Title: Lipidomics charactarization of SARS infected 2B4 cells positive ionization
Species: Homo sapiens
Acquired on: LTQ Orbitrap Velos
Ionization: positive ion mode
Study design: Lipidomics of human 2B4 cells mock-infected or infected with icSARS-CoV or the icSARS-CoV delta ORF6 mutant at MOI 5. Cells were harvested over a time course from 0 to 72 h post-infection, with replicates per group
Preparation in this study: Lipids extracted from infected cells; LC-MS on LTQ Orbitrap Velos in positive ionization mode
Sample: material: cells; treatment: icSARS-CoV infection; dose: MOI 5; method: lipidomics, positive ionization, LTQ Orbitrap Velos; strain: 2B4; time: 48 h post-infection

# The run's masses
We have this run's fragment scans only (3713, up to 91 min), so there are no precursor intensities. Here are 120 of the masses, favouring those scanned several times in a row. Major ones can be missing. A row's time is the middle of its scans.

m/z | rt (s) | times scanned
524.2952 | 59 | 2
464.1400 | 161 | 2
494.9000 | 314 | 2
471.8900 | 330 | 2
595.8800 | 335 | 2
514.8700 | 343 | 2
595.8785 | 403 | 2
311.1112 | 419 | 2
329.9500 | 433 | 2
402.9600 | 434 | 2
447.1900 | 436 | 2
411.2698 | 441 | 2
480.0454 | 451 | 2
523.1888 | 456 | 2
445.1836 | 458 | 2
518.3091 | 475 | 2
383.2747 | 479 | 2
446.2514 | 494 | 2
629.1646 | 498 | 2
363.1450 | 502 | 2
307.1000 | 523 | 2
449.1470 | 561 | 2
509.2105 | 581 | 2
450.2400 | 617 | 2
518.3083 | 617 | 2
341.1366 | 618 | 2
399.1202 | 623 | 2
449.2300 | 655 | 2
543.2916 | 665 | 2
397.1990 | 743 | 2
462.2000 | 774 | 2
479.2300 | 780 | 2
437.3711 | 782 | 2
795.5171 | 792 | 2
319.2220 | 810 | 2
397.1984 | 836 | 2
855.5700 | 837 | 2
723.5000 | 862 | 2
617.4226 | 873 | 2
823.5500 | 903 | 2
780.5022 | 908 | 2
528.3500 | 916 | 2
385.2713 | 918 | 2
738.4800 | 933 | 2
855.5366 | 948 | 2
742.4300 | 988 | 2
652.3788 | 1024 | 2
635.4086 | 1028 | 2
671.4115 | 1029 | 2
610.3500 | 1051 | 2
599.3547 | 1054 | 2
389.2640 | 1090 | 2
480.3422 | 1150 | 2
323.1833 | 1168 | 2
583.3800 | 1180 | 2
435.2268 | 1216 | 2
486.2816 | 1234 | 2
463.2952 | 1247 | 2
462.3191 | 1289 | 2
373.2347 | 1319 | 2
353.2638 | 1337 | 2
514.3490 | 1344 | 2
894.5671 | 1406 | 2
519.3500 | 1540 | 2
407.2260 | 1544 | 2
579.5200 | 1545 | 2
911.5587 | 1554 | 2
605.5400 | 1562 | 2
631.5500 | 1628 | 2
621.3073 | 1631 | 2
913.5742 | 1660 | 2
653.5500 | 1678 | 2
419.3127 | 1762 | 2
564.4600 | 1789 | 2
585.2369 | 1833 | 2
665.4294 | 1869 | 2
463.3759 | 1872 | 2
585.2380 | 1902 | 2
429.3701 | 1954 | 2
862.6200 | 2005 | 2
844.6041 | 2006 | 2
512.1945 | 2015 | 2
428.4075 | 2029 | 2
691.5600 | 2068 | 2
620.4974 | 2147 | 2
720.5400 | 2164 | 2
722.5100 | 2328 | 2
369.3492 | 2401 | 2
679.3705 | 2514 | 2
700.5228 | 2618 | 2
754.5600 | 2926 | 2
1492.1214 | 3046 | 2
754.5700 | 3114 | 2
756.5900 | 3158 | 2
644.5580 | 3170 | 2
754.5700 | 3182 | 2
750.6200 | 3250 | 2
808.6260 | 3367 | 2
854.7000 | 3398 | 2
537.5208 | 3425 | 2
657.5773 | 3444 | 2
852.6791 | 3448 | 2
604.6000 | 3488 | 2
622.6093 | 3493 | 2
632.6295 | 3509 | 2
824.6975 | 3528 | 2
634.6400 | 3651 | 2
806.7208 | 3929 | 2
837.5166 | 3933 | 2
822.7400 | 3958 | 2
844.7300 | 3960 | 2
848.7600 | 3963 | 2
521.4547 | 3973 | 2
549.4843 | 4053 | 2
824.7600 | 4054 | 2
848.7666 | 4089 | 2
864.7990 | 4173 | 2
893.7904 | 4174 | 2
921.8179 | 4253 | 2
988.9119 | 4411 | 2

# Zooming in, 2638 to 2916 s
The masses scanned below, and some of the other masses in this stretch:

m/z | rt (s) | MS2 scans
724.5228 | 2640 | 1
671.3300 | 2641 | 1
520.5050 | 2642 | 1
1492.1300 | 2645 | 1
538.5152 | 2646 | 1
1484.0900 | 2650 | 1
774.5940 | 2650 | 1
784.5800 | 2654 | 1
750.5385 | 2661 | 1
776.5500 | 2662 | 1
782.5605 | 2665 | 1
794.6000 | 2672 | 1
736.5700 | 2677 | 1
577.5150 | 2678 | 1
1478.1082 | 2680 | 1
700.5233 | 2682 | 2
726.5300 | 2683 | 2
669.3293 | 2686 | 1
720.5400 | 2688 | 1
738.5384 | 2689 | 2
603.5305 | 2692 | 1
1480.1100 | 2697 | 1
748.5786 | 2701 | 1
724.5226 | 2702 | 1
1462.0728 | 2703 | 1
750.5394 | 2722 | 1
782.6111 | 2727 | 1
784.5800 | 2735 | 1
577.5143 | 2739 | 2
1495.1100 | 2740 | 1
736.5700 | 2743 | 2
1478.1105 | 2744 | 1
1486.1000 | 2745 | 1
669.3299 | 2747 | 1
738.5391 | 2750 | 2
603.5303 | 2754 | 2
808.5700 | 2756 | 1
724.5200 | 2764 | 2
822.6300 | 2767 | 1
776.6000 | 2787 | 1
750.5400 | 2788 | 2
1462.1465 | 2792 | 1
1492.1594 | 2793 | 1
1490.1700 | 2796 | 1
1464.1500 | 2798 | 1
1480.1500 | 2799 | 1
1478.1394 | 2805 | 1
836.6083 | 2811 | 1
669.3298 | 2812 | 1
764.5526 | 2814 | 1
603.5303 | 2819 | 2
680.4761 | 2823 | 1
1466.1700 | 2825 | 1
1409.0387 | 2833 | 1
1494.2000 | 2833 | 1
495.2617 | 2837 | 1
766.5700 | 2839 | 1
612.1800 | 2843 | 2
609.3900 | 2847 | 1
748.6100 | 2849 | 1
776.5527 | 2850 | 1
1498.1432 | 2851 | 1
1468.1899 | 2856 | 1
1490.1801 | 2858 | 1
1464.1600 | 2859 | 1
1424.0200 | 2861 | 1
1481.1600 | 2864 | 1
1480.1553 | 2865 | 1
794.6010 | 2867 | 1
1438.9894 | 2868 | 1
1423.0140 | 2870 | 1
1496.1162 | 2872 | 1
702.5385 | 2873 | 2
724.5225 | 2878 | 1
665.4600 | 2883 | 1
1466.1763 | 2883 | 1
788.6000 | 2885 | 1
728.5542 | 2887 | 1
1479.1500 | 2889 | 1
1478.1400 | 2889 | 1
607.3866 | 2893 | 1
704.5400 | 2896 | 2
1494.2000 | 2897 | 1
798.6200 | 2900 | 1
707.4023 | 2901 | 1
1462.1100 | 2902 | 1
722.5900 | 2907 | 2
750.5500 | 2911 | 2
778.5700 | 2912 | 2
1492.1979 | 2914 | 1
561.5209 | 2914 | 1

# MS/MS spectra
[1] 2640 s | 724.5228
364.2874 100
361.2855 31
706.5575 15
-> Tentative composition C41H75NO7P+. Class: Glycerophospholipids. This scan alone may not settle the call.

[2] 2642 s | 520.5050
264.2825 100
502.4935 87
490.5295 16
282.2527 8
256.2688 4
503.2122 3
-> Losses from the precursor: H2O to 502.4935. The ion is C34H66NO2+. This scan alone may not settle the call.

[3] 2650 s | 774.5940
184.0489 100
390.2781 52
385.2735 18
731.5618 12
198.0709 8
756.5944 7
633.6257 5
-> Tentative composition C43H85NO8P+. This scan alone may not settle the call.

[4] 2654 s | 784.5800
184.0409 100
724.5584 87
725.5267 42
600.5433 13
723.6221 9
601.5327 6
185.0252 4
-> Losses from the precursor: C2H4O2 to 724.5584. Peaks explained: 724.5584 C42H79NO6P+, 600.5433 C36H75NO3P+. Tentative composition C44H83NO8P+.

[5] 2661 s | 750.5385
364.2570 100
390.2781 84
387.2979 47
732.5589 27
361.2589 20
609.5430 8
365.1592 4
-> The ion is C43H77NO7P+. This scan alone may not settle the call.

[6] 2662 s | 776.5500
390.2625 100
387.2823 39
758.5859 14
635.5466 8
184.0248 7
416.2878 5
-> Tentative composition C45H79NO7P+. Class: Glycerophospholipids. This scan alone may not settle the call.

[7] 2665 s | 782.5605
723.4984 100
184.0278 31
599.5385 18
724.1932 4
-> Tentative composition C42H82NNaO8P+. This scan alone may not settle the call.

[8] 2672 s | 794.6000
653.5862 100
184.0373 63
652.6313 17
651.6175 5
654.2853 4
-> Tentative composition C46H85NO7P+. This scan alone may not settle the call.

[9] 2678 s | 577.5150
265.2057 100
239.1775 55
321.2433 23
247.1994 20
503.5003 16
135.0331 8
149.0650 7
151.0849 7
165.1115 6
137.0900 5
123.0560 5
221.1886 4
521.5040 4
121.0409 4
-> The ion is C37H69O4+. This scan alone may not settle the call.

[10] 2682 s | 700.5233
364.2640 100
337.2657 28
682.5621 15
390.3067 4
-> The ion is C39H75NO7P+. This scan alone may not settle the call.

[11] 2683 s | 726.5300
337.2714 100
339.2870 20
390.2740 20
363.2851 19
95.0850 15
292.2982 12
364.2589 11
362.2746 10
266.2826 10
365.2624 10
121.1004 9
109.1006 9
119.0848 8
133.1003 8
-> Low-mass fragments fit 133.1003 C10H13+, 121.1004 C9H13+, 119.0848 C9H11+, 109.1006 C8H13+, 95.0850 C7H11+.

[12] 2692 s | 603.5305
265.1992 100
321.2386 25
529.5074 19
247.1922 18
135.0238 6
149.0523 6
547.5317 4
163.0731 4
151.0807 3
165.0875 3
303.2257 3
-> Tentative composition C39H71O4+. Some main peaks are unassigned, so the spectrum may be mixed.

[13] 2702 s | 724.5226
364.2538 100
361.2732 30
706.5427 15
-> The ion is C41H75NO7P+.

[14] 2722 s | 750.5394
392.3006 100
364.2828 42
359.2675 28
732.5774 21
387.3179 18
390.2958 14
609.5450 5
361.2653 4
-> Tentative composition C43H77NO7P+. This scan alone may not settle the call.

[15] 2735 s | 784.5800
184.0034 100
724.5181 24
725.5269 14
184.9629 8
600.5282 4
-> Tentative composition C44H83NO8P+. This scan alone may not settle the call.

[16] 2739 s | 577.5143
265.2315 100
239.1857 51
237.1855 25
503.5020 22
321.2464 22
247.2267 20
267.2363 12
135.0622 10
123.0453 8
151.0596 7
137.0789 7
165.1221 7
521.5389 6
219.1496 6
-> Tentative composition C37H69O4+. This scan alone may not settle the call.

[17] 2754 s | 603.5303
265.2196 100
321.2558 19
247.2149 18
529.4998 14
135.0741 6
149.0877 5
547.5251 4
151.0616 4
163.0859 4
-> Tentative composition C39H71O4+. This scan alone may not settle the call.

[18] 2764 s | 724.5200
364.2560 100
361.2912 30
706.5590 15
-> Tentative composition C41H75NO7P+.

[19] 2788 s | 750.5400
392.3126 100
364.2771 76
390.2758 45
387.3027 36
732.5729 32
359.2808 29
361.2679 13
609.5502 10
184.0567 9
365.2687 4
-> Tentative composition C43H77NO7P+. This scan alone may not settle the call.

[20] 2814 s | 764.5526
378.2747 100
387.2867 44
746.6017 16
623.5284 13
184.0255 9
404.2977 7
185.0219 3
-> Tentative composition C44H79NO7P+.

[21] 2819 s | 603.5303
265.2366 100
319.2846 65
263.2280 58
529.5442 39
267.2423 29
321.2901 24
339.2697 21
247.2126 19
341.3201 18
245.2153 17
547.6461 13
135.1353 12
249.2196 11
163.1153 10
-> Tentative composition C39H71O4+.

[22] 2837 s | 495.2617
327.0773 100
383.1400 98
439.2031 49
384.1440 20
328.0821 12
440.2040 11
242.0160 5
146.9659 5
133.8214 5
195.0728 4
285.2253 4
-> Tentatively tris(4-tert-butylphenyl) phosphate, CC(C)(C)c1ccc(OP(=O)(Oc2ccc(C(C)(C)C)cc2)Oc2ccc(C(C)(C)C)cc2)cc1 or a related isomer (C30H39O4P, [M+H]+). Class: Organic phosphoric acids and derivatives.
Ranked candidates for C30H39O4P [M+H]+: 0.49 tris(4-tert-butylphenyl) phosphate, CC(C)(C)c1ccc(OP(=O)(Oc2ccc(C(C)(C)C)cc2)Oc2ccc(C(C)(C)C)cc2)cc1; 0.09 Tris(tert-butylphenyl) phosphate, CC(C)(C)c1ccccc1OP(=O)(Oc1ccccc1C(C)(C)C)Oc1ccccc1C(C)(C)C; 0.06 tris[4-(2-methylpropyl)phenyl] phosphate, CC(C)Cc1ccc(OP(=O)(Oc2ccc(CC(C)C)cc2)Oc2ccc(CC(C)C)cc2)cc1; 0.36 something else

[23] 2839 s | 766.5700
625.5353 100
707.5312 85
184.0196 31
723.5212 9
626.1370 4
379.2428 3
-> Tentative composition C44H81NO7P+.

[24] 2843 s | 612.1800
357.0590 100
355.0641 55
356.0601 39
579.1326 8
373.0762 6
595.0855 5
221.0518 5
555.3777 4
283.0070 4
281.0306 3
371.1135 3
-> Reads as siloxane background ion. This scan alone may not settle the call.

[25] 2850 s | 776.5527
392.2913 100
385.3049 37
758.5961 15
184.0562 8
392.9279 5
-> Tentative composition C45H79NO7P+. Class: Glycerophospholipids.

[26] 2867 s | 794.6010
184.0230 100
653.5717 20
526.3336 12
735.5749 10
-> Tentative composition C46H85NO7P+.

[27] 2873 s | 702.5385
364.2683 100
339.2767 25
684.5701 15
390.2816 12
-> The ion is C39H77NO7P+. This scan alone may not settle the call.

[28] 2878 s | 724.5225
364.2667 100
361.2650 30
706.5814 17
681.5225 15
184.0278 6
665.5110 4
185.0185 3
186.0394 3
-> Tentative composition C39H76NNaO7P+. This scan alone may not settle the call.

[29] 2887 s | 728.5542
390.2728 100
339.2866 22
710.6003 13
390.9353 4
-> The ion is C41H79NO7P+. Class: Glycerophospholipids. This scan alone may not settle the call.

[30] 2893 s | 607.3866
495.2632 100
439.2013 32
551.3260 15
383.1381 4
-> Losses from the precursor: C4H8 to 551.3260. Fragment formulas: 551.3260 C34H48O4P+, 495.2632 C30H40O4P+, 439.2013 C26H32O4P+. Ion C38H56O4P+, likely [M+H]+ of C38H55O4P; structure open. Class: Organic phosphoric acids and derivatives.
Ranked candidates for C38H55O4P [M+H]+: 0.16 CC(C)(C)c1ccc(OP(=O)(Oc2ccc(C(C)(C)C)cc2C(C)(C)C)Oc2ccc(C(C)(C)C)cc2C(C)(C)C)cc1 (in silico); 0.04 (2-tert-butylphenyl) bis(2,4-ditert-butylphenyl) phosphate, CC(C)(C)c1ccc(OP(=O)(Oc2ccccc2C(C)(C)C)Oc2ccc(C(C)(C)C)cc2C(C)(C)C)c(C(C)(C)C)c1; 0.80 something else

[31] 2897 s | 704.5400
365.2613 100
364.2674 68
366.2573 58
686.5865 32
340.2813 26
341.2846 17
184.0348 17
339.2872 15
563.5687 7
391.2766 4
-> Tentative composition C42H74NO7+. This scan alone may not settle the call.

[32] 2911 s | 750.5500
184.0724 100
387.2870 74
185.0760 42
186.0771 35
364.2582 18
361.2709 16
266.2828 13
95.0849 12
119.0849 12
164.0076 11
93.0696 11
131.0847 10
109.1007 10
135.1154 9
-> Low-mass fragments fit 131.0847 C10H11+, 119.0849 C9H11+, 109.1007 C8H13+, 95.0849 C7H11+, 93.0696 C7H9+.

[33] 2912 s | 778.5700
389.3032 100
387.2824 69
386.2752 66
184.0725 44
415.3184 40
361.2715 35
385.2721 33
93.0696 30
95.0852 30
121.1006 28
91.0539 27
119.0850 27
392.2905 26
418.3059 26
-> Peaks explained: 415.3184 C27H43O3+, 389.3032 C25H41O3+, 184.0725 C5H15NO4P+. Tentative composition C45H81NO7P+.

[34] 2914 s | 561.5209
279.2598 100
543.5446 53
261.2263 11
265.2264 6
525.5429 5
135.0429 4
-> Tentative composition C37H69O3+. This scan alone may not settle the call. Some main peaks are unassigned, so the spectrum may be mixed.

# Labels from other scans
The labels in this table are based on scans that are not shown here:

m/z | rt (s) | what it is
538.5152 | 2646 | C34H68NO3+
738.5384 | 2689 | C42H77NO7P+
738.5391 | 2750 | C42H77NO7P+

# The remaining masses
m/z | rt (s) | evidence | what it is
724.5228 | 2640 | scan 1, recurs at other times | tentatively C41H75NO7P+ (perhaps background, or a peak's tail)
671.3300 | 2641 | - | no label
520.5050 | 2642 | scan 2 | probably C34H66NO2+
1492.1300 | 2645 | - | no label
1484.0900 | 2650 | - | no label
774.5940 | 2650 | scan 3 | tentatively C43H85NO8P+
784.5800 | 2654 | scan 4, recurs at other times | tentatively C44H83NO8P+ (perhaps background, or a peak's tail)
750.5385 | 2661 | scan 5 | probably C43H77NO7P+
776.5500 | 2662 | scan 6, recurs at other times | tentatively C45H79NO7P+ (perhaps background, or a peak's tail)
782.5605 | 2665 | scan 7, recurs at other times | tentatively C42H82NNaO8P+ (perhaps background, or a peak's tail)
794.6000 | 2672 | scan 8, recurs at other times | tentatively C46H85NO7P+ (perhaps background, or a peak's tail)
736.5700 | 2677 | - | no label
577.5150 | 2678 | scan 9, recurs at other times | probably C37H69O4+ (perhaps background, or a peak's tail)
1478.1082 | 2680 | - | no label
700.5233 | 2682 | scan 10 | probably C39H75NO7P+
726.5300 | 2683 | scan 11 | no label
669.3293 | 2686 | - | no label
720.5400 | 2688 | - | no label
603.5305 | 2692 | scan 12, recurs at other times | tentatively C39H71O4+ (the spectrum may be mixed) (perhaps background, or a peak's tail)
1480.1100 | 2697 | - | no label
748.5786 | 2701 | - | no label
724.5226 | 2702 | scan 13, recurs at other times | probably C41H75NO7P+ (perhaps background, or a peak's tail)
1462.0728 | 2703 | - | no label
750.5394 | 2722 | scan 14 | tentatively C43H77NO7P+
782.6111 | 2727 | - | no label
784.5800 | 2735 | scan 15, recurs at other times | tentatively C44H83NO8P+ (perhaps background, or a peak's tail)
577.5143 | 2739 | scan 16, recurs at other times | tentatively C37H69O4+ (perhaps background, or a peak's tail)
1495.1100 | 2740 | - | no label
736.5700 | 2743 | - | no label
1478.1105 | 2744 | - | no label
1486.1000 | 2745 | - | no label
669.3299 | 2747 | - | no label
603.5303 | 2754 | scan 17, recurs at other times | tentatively C39H71O4+ (perhaps background, or a peak's tail)
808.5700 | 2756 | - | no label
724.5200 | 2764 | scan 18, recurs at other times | tentatively C41H75NO7P+ (perhaps background, or a peak's tail)
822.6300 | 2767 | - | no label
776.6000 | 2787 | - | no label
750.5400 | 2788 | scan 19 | tentatively C43H77NO7P+
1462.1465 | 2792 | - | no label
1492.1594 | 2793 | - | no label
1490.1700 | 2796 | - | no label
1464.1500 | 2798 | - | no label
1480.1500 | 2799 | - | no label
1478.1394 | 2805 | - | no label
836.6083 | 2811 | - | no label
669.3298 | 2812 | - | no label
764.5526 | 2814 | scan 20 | tentatively C44H79NO7P+
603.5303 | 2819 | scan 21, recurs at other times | tentatively C39H71O4+ (perhaps background, or a peak's tail)
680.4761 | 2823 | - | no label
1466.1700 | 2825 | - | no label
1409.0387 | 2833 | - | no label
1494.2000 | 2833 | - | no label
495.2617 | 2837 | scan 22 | tentatively tris(4-tert-butylphenyl) phosphate or an isomer, C30H39O4P [M+H]+, usually a lab contaminant
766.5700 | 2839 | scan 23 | tentatively C44H81NO7P+
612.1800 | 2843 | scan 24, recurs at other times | probably a siloxane background ion (perhaps background, or a peak's tail)
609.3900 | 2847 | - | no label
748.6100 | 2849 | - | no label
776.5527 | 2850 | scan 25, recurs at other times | tentatively C45H79NO7P+ (perhaps background, or a peak's tail)
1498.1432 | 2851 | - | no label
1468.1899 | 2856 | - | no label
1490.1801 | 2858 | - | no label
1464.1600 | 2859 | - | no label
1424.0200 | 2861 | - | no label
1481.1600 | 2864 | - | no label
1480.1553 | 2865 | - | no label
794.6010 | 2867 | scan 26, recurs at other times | tentatively C46H85NO7P+ (perhaps background, or a peak's tail)
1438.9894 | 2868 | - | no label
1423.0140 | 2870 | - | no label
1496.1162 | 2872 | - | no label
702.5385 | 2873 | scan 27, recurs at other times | probably C39H77NO7P+ (perhaps background, or a peak's tail)
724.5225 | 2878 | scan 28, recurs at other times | tentatively C39H76NNaO7P+ (perhaps background, or a peak's tail)
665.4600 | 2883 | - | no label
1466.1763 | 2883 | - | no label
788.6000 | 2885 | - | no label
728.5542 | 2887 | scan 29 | probably C41H79NO7P+
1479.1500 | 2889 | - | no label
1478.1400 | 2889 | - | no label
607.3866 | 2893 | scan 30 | probably C38H55O4P [M+H]+
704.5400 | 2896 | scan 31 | tentatively C42H74NO7+
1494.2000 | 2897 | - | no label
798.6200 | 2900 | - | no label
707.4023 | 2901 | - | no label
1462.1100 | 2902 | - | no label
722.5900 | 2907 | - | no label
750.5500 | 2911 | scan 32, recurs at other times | no label (perhaps background, or a peak's tail)
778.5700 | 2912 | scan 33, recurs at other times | tentatively C45H81NO7P+ (perhaps background, or a peak's tail)
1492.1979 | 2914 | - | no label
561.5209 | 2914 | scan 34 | tentatively C37H69O3+ (the spectrum may be mixed)